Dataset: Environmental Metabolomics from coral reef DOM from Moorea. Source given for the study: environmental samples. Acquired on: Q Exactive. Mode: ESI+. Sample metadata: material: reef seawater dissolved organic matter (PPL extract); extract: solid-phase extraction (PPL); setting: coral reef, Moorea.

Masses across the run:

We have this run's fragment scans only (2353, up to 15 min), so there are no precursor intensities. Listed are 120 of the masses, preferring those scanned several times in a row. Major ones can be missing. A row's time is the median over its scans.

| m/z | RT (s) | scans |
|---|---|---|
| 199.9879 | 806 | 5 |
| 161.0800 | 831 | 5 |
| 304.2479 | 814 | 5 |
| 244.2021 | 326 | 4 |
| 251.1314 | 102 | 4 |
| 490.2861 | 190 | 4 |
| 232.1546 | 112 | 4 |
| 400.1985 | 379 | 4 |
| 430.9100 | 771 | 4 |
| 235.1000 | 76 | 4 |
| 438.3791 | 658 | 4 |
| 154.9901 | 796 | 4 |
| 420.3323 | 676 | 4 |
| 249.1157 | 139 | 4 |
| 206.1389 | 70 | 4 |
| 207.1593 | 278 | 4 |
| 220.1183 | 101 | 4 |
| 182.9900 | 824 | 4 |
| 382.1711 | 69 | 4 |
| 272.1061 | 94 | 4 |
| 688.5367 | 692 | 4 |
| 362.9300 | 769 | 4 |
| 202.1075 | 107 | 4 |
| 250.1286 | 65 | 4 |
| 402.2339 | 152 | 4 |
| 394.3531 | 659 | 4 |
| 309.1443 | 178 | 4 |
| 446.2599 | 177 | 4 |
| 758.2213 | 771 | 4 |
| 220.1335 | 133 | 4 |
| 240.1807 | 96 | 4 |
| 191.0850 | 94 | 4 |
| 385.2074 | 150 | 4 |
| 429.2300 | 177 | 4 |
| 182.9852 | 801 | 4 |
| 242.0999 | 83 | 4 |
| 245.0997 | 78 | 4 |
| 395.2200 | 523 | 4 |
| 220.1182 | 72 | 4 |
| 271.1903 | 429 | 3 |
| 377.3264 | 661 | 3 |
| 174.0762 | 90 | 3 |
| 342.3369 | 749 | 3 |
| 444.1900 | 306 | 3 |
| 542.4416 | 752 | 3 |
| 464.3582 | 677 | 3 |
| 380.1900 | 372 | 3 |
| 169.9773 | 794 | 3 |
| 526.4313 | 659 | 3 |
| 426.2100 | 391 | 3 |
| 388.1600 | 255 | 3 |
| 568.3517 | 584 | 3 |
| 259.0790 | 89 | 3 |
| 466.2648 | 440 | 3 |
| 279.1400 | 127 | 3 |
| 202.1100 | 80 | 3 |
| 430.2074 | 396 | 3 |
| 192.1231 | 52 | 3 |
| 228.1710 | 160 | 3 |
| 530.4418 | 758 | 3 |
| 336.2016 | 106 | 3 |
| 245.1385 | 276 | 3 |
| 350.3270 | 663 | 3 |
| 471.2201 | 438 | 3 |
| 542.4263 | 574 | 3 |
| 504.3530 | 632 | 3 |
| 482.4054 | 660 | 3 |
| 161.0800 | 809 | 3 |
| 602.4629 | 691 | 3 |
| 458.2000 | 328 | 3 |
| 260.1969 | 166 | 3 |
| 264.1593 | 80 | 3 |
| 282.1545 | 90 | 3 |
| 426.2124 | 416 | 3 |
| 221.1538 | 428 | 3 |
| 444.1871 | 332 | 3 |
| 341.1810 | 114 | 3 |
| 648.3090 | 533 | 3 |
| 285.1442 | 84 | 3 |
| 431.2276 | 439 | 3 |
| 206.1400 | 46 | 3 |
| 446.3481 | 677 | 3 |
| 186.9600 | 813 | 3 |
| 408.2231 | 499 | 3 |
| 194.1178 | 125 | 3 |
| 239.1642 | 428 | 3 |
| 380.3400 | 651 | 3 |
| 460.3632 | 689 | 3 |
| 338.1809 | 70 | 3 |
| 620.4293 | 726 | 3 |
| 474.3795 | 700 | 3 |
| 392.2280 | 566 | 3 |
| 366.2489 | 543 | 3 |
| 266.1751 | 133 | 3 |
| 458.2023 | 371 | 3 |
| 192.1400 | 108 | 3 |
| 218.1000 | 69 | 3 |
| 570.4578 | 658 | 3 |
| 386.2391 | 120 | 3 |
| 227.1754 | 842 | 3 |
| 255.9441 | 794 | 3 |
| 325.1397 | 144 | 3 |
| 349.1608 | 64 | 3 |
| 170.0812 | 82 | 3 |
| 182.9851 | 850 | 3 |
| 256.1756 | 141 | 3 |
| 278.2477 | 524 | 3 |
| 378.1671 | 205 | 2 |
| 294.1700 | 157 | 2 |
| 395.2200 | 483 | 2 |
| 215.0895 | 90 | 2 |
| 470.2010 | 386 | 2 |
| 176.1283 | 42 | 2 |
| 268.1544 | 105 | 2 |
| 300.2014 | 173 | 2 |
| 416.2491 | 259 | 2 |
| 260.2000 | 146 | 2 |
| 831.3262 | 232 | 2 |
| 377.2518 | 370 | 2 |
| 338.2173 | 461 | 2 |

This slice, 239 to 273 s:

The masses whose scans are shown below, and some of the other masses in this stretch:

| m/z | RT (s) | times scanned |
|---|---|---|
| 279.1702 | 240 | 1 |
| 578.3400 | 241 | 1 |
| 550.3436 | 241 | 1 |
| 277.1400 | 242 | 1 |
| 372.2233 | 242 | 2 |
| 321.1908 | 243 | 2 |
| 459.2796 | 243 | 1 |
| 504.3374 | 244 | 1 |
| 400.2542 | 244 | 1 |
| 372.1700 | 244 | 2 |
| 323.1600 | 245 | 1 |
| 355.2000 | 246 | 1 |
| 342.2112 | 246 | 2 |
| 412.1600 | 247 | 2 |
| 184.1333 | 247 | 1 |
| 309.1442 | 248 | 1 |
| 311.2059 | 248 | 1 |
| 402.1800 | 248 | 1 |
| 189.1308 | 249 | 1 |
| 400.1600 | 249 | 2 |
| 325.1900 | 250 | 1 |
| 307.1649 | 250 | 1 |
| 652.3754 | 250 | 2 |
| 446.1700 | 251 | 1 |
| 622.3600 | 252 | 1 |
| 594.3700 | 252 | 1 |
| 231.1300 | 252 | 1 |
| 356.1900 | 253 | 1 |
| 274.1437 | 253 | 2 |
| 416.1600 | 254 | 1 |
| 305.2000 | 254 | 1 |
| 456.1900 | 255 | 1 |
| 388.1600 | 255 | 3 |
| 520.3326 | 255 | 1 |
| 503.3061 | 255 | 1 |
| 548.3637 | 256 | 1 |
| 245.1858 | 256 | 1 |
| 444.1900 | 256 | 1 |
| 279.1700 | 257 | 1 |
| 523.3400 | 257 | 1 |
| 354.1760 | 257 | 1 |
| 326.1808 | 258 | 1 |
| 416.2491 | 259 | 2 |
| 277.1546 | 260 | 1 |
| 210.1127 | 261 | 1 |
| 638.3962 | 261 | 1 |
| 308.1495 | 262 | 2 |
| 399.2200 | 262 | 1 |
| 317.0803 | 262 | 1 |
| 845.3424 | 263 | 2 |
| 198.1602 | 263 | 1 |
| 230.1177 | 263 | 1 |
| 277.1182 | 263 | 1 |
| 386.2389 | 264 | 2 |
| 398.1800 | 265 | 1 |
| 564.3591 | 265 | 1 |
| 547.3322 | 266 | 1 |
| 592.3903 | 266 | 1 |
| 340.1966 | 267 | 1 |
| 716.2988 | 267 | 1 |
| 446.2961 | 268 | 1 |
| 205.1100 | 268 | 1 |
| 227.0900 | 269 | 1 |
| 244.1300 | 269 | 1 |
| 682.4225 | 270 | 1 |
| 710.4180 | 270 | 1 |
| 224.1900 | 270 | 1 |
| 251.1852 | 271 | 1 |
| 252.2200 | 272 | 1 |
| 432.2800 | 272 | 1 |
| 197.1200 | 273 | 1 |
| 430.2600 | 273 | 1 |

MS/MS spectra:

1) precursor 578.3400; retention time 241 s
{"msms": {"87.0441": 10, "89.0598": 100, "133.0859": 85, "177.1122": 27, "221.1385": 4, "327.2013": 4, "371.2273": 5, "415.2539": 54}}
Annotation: Best ion formula, uncertain: C24H52NO14+. Class: Organooxygen compounds.
Annotated peaks: m/z 87.0441 C4H7O2+; m/z 89.0598 C4H9O2+; m/z 133.0859 C6H13O3+; m/z 177.1122 C8H17O4+; m/z 221.1385 C10H21O5+; m/z 327.2013 C14H31O8+; m/z 371.2273 C16H35O9+; m/z 415.2539 C18H39O10+

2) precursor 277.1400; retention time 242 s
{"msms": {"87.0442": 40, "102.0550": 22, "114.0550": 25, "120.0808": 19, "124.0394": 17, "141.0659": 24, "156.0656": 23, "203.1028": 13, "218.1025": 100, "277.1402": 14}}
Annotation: Ranked ion formulas (unconfirmed): C11H21N2O6+, score 0.19. Small ions: 156.0656 C7H10NO3+, 141.0659 C6H9N2O2+, 114.0550 C5H8NO2+, 102.0550 C4H8NO2+, 87.0442 C4H7O2+.

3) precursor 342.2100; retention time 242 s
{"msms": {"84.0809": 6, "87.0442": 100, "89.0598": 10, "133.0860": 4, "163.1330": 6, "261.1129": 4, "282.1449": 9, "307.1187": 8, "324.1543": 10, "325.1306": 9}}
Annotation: Ranked ion formulas (unconfirmed): C18H32NO3S+, score 0.45. Small ions: 163.1330 C8H19O3+, 89.0598 C4H9O2+, 87.0442 C4H7O2+, 84.0809 C5H10N+.

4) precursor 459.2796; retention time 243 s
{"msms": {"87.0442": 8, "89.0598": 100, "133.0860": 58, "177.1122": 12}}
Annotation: decaethylene glycol, OCCOCCOCCOCCOCCOCCOCCOCCOCCOCCO; C20H42O11, [M+H]+. No standard was run. Class: Organooxygen compounds.
Ranked candidates for C20H42O11 [M+H]+: decaethylene glycol, OCCOCCOCCOCCOCCOCCOCCOCCOCCOCCO 0.92; not listed 0.08
Annotated peaks: m/z 87.0442 C4H7O2+; m/z 89.0598 C4H9O2+ (piece *CCOCCO); m/z 133.0860 C6H13O3+ (piece *CCOCCOCCO); m/z 177.1122 C8H17O4+ (piece *CCOCCOCCOCCO)

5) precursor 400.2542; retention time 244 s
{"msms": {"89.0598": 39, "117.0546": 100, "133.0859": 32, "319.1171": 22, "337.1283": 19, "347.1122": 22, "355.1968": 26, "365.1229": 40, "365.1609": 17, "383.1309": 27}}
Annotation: Likely formula C17H34O9 ([M+NH4]+, ion C17H38NO9+). Class: Carboxylic acids and derivatives.
Ranked candidates for C17H34O9 [M+NH4]+: CCOC(=O)CCOCCOCCOCCOCCOCCOCCO 0.44; CCOCCOCCOCCOCCOCCOCCOCC(=O)OC 0.03; not listed 0.53
Annotated peaks: m/z 89.0598 C4H9O2+; m/z 117.0546 C5H9O3+; m/z 133.0859 C6H13O3+; m/z 355.1968 C15H31O9+ (C2H7N lost)

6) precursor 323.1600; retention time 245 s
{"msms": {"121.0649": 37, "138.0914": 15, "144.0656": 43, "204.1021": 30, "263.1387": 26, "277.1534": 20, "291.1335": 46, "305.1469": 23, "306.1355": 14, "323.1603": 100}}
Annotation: Likely formula C16H22N2O5 ([M+H]+, ion C16H23N2O5+).
Annotated peaks: m/z 121.0649 C8H9O+; m/z 138.0914 C8H12NO+; m/z 144.0656 C6H10NO3+; m/z 204.1021 C12H14NO2+; m/z 263.1387 C14H19N2O3+ (C2H4O2 lost); m/z 291.1335 C15H19N2O4+ (CH4O lost); m/z 323.1603 precursor

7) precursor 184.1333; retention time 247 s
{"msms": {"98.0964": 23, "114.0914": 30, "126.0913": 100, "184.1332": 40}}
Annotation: The ion is C10H18NO2+.
Annotated peaks: m/z 98.0964 C6H12N+ (C4H6O2 lost); m/z 114.0914 C6H12NO+ (C4H6O lost); m/z 126.0913 C7H12NO+ (C3H6O lost); m/z 184.1332 precursor

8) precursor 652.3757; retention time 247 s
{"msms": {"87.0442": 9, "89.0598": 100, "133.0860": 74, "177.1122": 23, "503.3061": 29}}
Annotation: Likely formula C27H54O16 ([M+NH4]+, ion C27H58NO16+).
Ranked candidates for C27H54O16 [M+NH4]+: OCCOCCOCCOCCOCCOCCOCCOCCOCCOCCOCCOC1OCC(O)C(O)C1O (in silico) 0.13; OCCOCCOCCOCCOCCOCCOCCOCCOCCOCCOCCOC1OC(CO)C(O)C1O (in silico) 0.03; COC(=O)C(O)C(O)COCCOCCOCCOCCOCCOCCOCCOCCOCCOCCOCCO (in silico) 0.03; not listed 0.81
Annotated peaks: m/z 87.0442 C4H7O2+; m/z 89.0598 C4H9O2+; m/z 133.0860 C6H13O3+; m/z 177.1122 C8H17O4+; m/z 503.3061 C22H47O12+

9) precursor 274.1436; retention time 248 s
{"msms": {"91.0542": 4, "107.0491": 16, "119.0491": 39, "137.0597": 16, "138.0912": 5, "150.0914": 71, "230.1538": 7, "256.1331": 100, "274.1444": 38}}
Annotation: Likely formula C16H19NO3 ([M+H]+, ion C16H20NO3+).
Annotated peaks: m/z 91.0542 C7H7+; m/z 107.0491 C7H7O+; m/z 119.0491 C8H7O+; m/z 137.0597 C8H9O2+; m/z 138.0912 C8H12NO+; m/z 150.0914 C9H12NO+; m/z 230.1538 C15H20NO+ (CO2 lost); m/z 256.1331 C16H18NO2+ (H2O lost); m/z 274.1444 precursor

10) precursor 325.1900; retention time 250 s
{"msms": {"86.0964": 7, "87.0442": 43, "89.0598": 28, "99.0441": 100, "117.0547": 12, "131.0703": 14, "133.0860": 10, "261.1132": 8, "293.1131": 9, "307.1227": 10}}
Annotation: Small ions: 133.0860 C6H13O3+, 131.0703 C6H11O3+, 117.0547 C5H9O3+, 99.0441 C5H7O2+, 89.0598 C4H9O2+, 87.0442 C4H7O2+, 86.0964 C5H12N+. Possible markers: 89.0598 (polyethylene glycol unit).

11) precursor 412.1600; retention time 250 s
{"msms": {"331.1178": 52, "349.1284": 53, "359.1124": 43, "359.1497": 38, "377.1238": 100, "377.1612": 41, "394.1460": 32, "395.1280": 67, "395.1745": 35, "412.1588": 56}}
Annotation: The ion is C19H26NO9+.
Annotated peaks: m/z 331.1178 C18H19O6+; m/z 349.1284 C18H21O7+ (CH5NO2 lost); m/z 359.1124 C19H19O7+ (2 H2O + NH3 lost); m/z 377.1238 C19H21O8+ (H2O + NH3 lost); m/z 412.1588 precursor

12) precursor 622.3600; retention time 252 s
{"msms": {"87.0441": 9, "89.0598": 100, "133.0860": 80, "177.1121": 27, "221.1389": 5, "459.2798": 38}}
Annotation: Small ions: 133.0860 C6H13O3+, 89.0598 C4H9O2+, 87.0441 C4H7O2+. Possible markers: 133.0860 (polyethylene glycol unit), 89.0598 (polyethylene glycol unit).

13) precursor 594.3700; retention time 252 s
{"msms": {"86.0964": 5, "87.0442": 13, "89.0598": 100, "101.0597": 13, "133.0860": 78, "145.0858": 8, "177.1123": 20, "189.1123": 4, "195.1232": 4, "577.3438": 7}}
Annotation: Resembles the [M+NH4]+ spectrum of dodecaethylene glycol (OCCOCCOCCOCCOCCOCCOCCOCCOCCOCCOCCOCCO, m/z 564.3590); the precursor differs by +CH2O. Formula C25H52O14, [M+NH4]+. The formula is firmer than the structure.
Annotated peaks: m/z 87.0442 C4H7O2+; m/z 89.0598 C4H9O2+; m/z 133.0860 C6H13O3+; m/z 177.1123 C8H17O4+; m/z 577.3438 C25H53O14+ (NH3 lost)

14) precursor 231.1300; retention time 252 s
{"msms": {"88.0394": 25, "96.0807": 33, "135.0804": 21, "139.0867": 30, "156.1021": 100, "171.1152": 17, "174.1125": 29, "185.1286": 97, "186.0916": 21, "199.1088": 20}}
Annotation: Small ions: 156.1021 C8H14NO2+.

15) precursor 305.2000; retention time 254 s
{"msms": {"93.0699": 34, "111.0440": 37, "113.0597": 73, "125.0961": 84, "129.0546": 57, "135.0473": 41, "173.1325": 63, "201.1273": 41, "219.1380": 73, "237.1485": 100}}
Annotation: Small ions: 173.1325 C13H17+, 125.0961 C8H13O+, 113.0597 C6H9O2+, 93.0699 C7H9+.

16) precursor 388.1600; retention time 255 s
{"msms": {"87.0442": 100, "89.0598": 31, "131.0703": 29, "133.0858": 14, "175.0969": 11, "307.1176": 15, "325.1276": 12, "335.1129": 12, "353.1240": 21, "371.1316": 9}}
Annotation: Likely formula C17H22O9 ([M+NH4]+, ion C17H26NO9+).
Annotated peaks: m/z 87.0442 C4H7O2+; m/z 89.0598 C4H9O2+; m/z 131.0703 C6H11O3+; m/z 133.0858 C6H13O3+; m/z 175.0969 C8H15O4+; m/z 307.1176 C16H19O6+; m/z 325.1276 C16H21O7+ (CH5NO2 lost); m/z 335.1129 C17H19O7+ (2 H2O + NH3 lost); m/z 353.1240 C17H21O8+ (H2O + NH3 lost)

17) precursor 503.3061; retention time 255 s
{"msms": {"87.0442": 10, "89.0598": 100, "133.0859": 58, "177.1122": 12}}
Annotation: [M+H]+ of undecaethylene glycol (C22H46O12); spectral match. OCCOCCOCCOCCOCCOCCOCCOCCOCCOCCOCCO. (Organic oxygen compounds / Organooxygen compounds).
Annotated peaks: m/z 87.0442 C4H7O2+; m/z 89.0598 C4H9O2+ (piece *CCOCCO); m/z 133.0859 C6H13O3+ (piece *CCOCCOCCO); m/z 177.1122 C8H17O4+ (piece *CCOCCOCCOCCO)

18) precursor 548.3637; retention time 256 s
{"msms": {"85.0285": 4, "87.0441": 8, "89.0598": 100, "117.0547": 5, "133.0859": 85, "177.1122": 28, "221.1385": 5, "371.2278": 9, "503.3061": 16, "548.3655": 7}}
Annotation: Likely formula C24H50O12 ([M+NH4]+, ion C24H54NO12+).
Ranked candidates for C24H50O12 [M+NH4]+: CCOCCOCCOCCOCCOCCOCCOCCOCCOCCOCCOCCO (in silico) 0.13; not listed 0.87
Annotated peaks: m/z 85.0285 C4H5O2+; m/z 87.0441 C4H7O2+; m/z 89.0598 C4H9O2+; m/z 117.0547 C5H9O3+; m/z 133.0859 C6H13O3+; m/z 177.1122 C8H17O4+; m/z 221.1385 C10H21O5+; m/z 371.2278 C16H35O9+; m/z 503.3061 C22H47O12+ (C2H7N lost); m/z 548.3655 precursor

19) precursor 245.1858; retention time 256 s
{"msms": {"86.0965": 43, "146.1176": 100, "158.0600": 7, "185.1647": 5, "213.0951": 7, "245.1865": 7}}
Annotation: Likely formula C12H24N2O3 ([M+H]+, ion C12H25N2O3+). Class: Carboxylic acids and derivatives.
Ranked candidates for C12H24N2O3 [M+H]+: COC(=O)C(CC(C)C)NC(=O)C(N)C(C)C 0.12; not listed 0.88
Annotated peaks: m/z 86.0965 C5H12N+; m/z 146.1176 C7H16NO2+ (C5H9NO lost); m/z 185.1647 C10H21N2O+ (C2H4O2 lost); m/z 245.1865 precursor

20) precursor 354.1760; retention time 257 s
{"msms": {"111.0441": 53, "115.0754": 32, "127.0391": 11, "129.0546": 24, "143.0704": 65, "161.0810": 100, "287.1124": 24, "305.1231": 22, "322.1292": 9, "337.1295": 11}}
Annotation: Best ion formula, uncertain: C14H28NO9+.
Ranked candidates for C14H24O9 [M+NH4]+: Agar, COC1C(O)C(CO)OC(OC2C3COC2C(O)C(C)O3)C1O 0.38; not listed 0.62
Annotated peaks: m/z 111.0441 C6H7O2+; m/z 115.0754 C6H11O2+; m/z 127.0391 C6H7O3+; m/z 129.0546 C6H9O3+; m/z 143.0704 C7H11O3+; m/z 161.0810 C7H13O4+; m/z 287.1124 C13H19O7+; m/z 305.1231 C13H21O8+

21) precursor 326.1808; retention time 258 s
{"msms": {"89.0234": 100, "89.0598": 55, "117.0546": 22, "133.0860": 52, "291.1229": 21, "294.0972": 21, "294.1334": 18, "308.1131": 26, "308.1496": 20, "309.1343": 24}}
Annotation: Tentatively 1,3,6,9,12,15,18-heptaoxacycloicosan-2-one, O=C1OCCOCCOCCOCCOCCOCCO1 (C13H24O8, [M+NH4]+). A better scan would help confirm this.
Ranked candidates for C13H24O8 [M+NH4]+: 1,3,6,9,12,15,18-heptaoxacycloicosan-2-one, O=C1OCCOCCOCCOCCOCCOCCO1 0.68; not listed 0.32
Annotated peaks: m/z 89.0234 C3H5O3+; m/z 89.0598 C4H9O2+; m/z 117.0546 C5H9O3+; m/z 133.0860 C6H13O3+

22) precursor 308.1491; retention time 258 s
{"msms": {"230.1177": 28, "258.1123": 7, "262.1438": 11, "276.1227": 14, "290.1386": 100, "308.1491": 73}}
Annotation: The ion is C16H22NO5+.
Annotated peaks: m/z 230.1177 C14H16NO2+ (C2H6O3 lost); m/z 258.1123 C15H16NO3+; m/z 262.1438 C15H20NO3+ (CH2O2 lost); m/z 276.1227 C15H18NO4+ (CH4O lost); m/z 290.1386 C16H20NO4+ (H2O lost); m/z 308.1491 precursor

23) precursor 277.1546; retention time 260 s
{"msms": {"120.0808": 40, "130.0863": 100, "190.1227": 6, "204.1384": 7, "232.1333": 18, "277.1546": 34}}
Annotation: Likely formula C15H20N2O3 ([M+H]+, ion C15H21N2O3+). Class: Carboxylic acids and derivatives.
Annotated peaks: m/z 120.0808 C8H10N+; m/z 130.0863 C6H12NO2+; m/z 190.1227 C12H16NO+ (C3H5NO2 lost); m/z 204.1384 C13H18NO+ (C2H3NO2 lost); m/z 232.1333 C14H18NO2+ (CH3NO lost); m/z 277.1546 precursor

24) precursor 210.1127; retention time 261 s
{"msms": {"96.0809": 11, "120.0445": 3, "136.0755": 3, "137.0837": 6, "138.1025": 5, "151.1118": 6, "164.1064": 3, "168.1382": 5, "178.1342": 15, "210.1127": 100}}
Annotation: The ion is C11H16NO3+.
Annotated peaks: m/z 96.0809 C6H10N+; m/z 120.0445 C7H6NO+ (C4H10O2 lost); m/z 136.0755 C8H10NO+ (C3H6O2 lost); m/z 137.0837 C8H11NO+•; m/z 151.1118 C10H15O+ (CHNO2 lost); m/z 164.1064 C10H14NO+ (CH2O2 lost); m/z 210.1127 precursor

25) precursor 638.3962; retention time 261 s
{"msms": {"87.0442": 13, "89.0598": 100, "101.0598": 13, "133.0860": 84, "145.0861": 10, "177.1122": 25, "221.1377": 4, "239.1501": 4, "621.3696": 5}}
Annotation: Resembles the [M+NH4]+ spectrum of HO-PEG13-OH (OCCOCCOCCOCCOCCOCCOCCOCCOCCOCCOCCOCCOCCO, m/z 608.3852); the precursor differs by +CH2O. So [M+NH4]+ of C27H56O15. The link is tentative.
Annotated peaks: m/z 87.0442 C4H7O2+; m/z 89.0598 C4H9O2+; m/z 133.0860 C6H13O3+; m/z 177.1122 C8H17O4+; m/z 221.1377 C10H21O5+

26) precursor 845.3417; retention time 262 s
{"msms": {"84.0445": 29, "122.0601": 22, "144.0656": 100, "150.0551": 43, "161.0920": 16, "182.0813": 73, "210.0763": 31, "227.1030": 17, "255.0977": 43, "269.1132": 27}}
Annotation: Small ions: 161.0920 C6H13N2O3+, 144.0656 C6H10NO3+, 122.0601 C7H8NO+, 84.0445 C4H6NO+. Possible markers: 84.0445 (glutamate or glutamine fragment).

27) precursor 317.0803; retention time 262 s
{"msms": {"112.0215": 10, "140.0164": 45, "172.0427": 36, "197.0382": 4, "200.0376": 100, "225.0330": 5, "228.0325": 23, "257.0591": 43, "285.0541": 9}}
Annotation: Likely formula C12H16N2O6S ([M+H]+, ion C12H17N2O6S+). Class: Carboxylic acids and derivatives.
Ranked candidates for C12H16N2O6S [M+H]+: COC(=O)CNC(=O)C1CSC2(C(=O)OC)CCC(=O)N12 (in silico) 0.11; not listed 0.89
Annotated peaks: m/z 112.0215 C5H6NS+; m/z 140.0164 C6H6NOS+; m/z 172.0427 C7H10NO2S+; m/z 197.0382 C8H9N2O2S+; m/z 200.0376 C8H10NO3S+; m/z 225.0330 C9H9N2O3S+ (C3H8O3 lost); m/z 228.0325 C9H10NO4S+ (C3H7NO2 lost); m/z 257.0591 C10H13N2O4S+ (C2H4O2 lost); m/z 285.0541 C11H13N2O5S+ (CH4O lost)

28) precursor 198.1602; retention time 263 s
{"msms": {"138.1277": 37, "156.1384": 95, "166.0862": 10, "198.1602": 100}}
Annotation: The ion is C10H20N3O+.
Annotated peaks: m/z 138.1277 C9H16N+ (CH4N2O lost); m/z 156.1384 C9H18NO+ (CH2N2 lost); m/z 198.1602 precursor

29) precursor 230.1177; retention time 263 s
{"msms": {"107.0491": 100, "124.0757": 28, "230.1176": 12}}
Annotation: The ion is C14H16NO2+.
Annotated peaks: m/z 107.0491 C7H7O+; m/z 124.0757 C7H10NO+; m/z 230.1176 precursor

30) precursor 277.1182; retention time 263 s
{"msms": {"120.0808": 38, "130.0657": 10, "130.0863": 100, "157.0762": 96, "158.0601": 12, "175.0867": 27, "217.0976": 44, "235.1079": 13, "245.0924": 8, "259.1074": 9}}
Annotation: Likely formula C14H16N2O4 ([M+H]+, ion C14H17N2O4+).
Ranked candidates for C14H16N2O4 [M+H]+: COC(=O)C1CC2(O)c3ccccc3NC2N1C(C)=O 0.14; COC(=O)C(Cc1c(O)[nH]c2ccccc12)NC(C)=O 0.05; methyl 2-acetamido-3-(1-hydroxyindol-3-yl)propanoate, COC(=O)C(Cc1cn(O)c2ccccc12)NC(C)=O 0.04; not listed 0.77
Annotated peaks: m/z 120.0808 C8H10N+; m/z 130.0657 C9H8N+; m/z 130.0863 C6H12NO2+; m/z 157.0762 C10H9N2+; m/z 158.0601 C10H8NO+; m/z 175.0867 C10H11N2O+; m/z 217.0976 C12H13N2O2+ (C2H4O2 lost); m/z 235.1079 C12H15N2O3+ (C2H2O lost); m/z 245.0924 C13H13N2O3+ (CH4O lost); m/z 259.1074 C14H15N2O3+ (H2O lost)

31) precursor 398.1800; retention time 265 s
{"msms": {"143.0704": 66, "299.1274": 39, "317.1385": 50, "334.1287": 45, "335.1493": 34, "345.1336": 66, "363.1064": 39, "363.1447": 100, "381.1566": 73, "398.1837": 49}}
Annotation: The ion is C19H28NO8+.
Annotated peaks: m/z 143.0704 C7H11O3+; m/z 299.1274 C18H19O4+; m/z 317.1385 C18H21O5+; m/z 334.1287 C17H20NO6+; m/z 335.1493 C18H23O6+ (CH5NO2 lost); m/z 345.1336 C19H21O6+ (2 H2O + NH3 lost); m/z 363.1447 C19H23O7+ (H2O + NH3 lost); m/z 398.1837 precursor

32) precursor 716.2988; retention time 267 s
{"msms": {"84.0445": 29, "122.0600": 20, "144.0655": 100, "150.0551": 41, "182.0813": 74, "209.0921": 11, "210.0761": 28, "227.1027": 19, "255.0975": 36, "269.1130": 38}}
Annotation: Best ion formula, uncertain: C30H46N5O15+.
Annotated peaks: m/z 84.0445 C4H6NO+; m/z 122.0600 C7H8NO+; m/z 144.0655 C6H10NO3+; m/z 150.0551 C8H8NO2+; m/z 182.0813 C9H12NO3+; m/z 209.0921 C10H13N2O3+; m/z 210.0761 C10H12NO4+; m/z 227.1027 C10H15N2O4+; m/z 255.0975 C11H15N2O5+; m/z 269.1130 C12H17N2O5+

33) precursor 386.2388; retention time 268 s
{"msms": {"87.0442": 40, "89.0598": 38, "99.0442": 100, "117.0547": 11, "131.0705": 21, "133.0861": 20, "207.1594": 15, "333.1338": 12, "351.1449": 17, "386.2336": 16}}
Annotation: Likely formula C16H32O9 ([M+NH4]+, ion C16H36NO9+).
Ranked candidates for C16H32O9 [M+NH4]+: COC(=O)CCOCCOCCOCCOCCOCCOCCO 0.27; not listed 0.73
Annotated peaks: m/z 87.0442 C4H7O2+; m/z 89.0598 C4H9O2+; m/z 99.0442 C5H7O2+; m/z 117.0547 C5H9O3+; m/z 131.0705 C6H11O3+; m/z 133.0861 C6H13O3+; m/z 207.1594 C10H23O4+

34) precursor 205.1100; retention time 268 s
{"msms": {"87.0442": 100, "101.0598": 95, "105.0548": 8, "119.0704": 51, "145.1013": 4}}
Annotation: No annotation.

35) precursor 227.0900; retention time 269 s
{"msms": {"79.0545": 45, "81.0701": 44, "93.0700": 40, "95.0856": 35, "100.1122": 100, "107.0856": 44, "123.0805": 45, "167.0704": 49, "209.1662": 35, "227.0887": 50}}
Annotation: Small ions: 167.0704 C9H11O3+, 123.0805 C8H11O+, 107.0856 C8H11+, 95.0856 C7H11+, 93.0700 C7H9+, 81.0701 C6H9+, 79.0545 C6H7+.

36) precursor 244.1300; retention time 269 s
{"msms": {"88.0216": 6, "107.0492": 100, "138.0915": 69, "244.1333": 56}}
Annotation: Small ions: 138.0915 C8H12NO+, 107.0492 C7H7O+.

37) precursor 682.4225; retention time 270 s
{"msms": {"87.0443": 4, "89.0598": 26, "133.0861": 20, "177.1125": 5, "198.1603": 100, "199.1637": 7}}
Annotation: Best ion formula, uncertain: C29H64NO16+. A better scan would help confirm this.

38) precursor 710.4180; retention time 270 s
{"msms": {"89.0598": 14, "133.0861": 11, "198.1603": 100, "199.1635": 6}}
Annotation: Small ions: 133.0861 C6H13O3+, 89.0598 C4H9O2+.

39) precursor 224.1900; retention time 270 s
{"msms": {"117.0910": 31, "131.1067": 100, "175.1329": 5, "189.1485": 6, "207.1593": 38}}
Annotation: Unknown.

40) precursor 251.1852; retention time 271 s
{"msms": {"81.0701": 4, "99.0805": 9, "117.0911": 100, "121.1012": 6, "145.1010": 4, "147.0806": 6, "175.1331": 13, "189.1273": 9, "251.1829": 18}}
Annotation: Likely formula C12H26O5 ([M+H]+, ion C12H27O5+). Class: Organooxygen compounds.
Annotated peaks: m/z 81.0701 C6H9+; m/z 99.0805 C6H11O+; m/z 117.0911 C6H13O2+; m/z 121.1012 C9H13+; m/z 175.1331 C9H19O3+ (C3H8O2 lost); m/z 251.1829 precursor

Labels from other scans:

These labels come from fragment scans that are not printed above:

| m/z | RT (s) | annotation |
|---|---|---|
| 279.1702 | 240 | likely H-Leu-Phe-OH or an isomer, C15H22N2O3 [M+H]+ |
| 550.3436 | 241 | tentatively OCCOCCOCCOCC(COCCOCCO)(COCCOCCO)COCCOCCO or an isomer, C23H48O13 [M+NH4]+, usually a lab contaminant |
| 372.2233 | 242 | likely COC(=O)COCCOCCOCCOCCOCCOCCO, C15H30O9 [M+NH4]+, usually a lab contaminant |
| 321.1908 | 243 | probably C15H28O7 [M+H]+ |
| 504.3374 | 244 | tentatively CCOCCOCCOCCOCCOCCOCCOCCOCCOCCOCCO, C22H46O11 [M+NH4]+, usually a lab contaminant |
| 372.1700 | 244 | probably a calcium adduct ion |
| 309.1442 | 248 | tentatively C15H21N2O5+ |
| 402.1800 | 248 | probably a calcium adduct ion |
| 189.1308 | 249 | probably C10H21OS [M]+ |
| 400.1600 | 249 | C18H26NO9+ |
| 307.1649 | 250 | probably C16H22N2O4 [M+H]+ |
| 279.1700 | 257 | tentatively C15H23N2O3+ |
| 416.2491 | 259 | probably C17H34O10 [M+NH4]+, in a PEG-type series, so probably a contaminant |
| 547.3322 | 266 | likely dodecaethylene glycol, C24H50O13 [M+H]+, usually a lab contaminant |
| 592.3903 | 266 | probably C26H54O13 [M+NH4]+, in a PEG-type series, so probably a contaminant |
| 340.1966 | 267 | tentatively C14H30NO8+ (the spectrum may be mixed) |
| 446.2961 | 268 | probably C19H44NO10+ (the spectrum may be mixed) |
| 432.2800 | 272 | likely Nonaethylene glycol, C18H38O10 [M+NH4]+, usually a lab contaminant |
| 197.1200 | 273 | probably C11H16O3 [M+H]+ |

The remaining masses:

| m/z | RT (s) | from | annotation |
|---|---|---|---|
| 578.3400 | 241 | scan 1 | tentatively C24H52NO14+ |
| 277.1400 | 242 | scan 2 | unknown |
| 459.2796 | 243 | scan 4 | decaethylene glycol, C20H42O11 [M+H]+, usually a lab contaminant |
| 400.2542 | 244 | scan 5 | probably C17H34O9 [M+NH4]+ |
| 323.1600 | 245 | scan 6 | probably C16H22N2O5 [M+H]+ |
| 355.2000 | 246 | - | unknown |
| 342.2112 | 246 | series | probably an ethoxylated polymer, one of a series 44.026 Da apart in neutral mass |
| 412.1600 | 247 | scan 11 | C19H26NO9+ |
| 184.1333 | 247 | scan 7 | C10H18NO2+ |
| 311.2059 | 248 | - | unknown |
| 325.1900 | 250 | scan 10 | unknown |
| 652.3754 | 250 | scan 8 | probably C27H54O16 [M+NH4]+ |
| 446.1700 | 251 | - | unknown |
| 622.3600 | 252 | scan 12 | unknown |
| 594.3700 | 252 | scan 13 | probably C25H52O14 [M+NH4]+, in a PEG-type series, so probably a contaminant |
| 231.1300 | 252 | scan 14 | unknown |
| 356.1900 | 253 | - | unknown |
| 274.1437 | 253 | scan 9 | probably C16H19NO3 [M+H]+ |
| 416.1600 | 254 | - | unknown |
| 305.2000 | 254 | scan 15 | unknown |
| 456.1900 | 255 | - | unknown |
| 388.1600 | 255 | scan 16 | probably C17H22O9 [M+NH4]+ |
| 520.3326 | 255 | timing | probably [M+NH4]+ of the molecule that gives 503.3061 (putatively undecaethylene glycol), usually a lab contaminant |
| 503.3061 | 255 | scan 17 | putatively undecaethylene glycol, C22H46O12 [M+H]+, usually a lab contaminant |
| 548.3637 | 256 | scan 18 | probably C24H50O12 [M+NH4]+, in a PEG-type series, so probably a contaminant |
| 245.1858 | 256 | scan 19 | probably C12H24N2O3 [M+H]+ |
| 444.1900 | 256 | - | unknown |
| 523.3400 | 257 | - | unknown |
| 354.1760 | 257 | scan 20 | tentatively C14H28NO9+ |
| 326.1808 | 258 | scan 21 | tentatively 1,3,6,9,12,15,18-heptaoxacycloicosan-2-one, C13H24O8 [M+NH4]+, usually a lab contaminant |
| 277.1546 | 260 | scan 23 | probably C15H20N2O3 [M+H]+ |
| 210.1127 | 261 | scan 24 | C11H16NO3+ |
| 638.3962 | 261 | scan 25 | probably C27H56O15 [M+NH4]+, in a PEG-type series, so probably a contaminant |
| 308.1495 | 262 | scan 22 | C16H22NO5+ |
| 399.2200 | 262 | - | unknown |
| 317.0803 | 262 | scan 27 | probably C12H16N2O6S [M+H]+ |
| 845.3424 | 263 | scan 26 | unknown |
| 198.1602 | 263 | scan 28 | C10H20N3O+ |
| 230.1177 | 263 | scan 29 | C14H16NO2+ |
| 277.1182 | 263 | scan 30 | probably C14H16N2O4 [M+H]+ |
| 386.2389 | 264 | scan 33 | probably C16H32O9 [M+NH4]+, in a PEG-type series, so probably a contaminant |
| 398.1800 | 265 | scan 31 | C19H28NO8+ |
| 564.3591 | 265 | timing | probably [M+NH4]+ of the molecule that gives 547.3322 (likely dodecaethylene glycol), usually a lab contaminant |
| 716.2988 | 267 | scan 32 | tentatively C30H46N5O15+ |
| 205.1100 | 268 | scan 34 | unknown |
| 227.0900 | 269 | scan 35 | unknown |
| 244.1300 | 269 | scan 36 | unknown |
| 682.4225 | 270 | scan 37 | tentatively C29H64NO16+, in a PEG-type series, so probably a contaminant |
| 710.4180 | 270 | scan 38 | unknown |
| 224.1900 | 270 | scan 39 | unknown |
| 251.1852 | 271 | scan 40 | probably C12H26O5 [M+H]+ |
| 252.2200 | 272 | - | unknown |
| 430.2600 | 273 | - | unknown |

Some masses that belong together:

- At 255 s, 2 masses probably come from one molecule, putatively undecaethylene glycol (C22H46O12), usually a lab contaminant: 503.3061 [M+H]+ and 520.3326 [M+NH4]+.
- At 266 s, 2 masses probably come from one molecule, likely dodecaethylene glycol (C24H50O13), usually a lab contaminant: 547.3322 [M+H]+ and 564.3591 [M+NH4]+.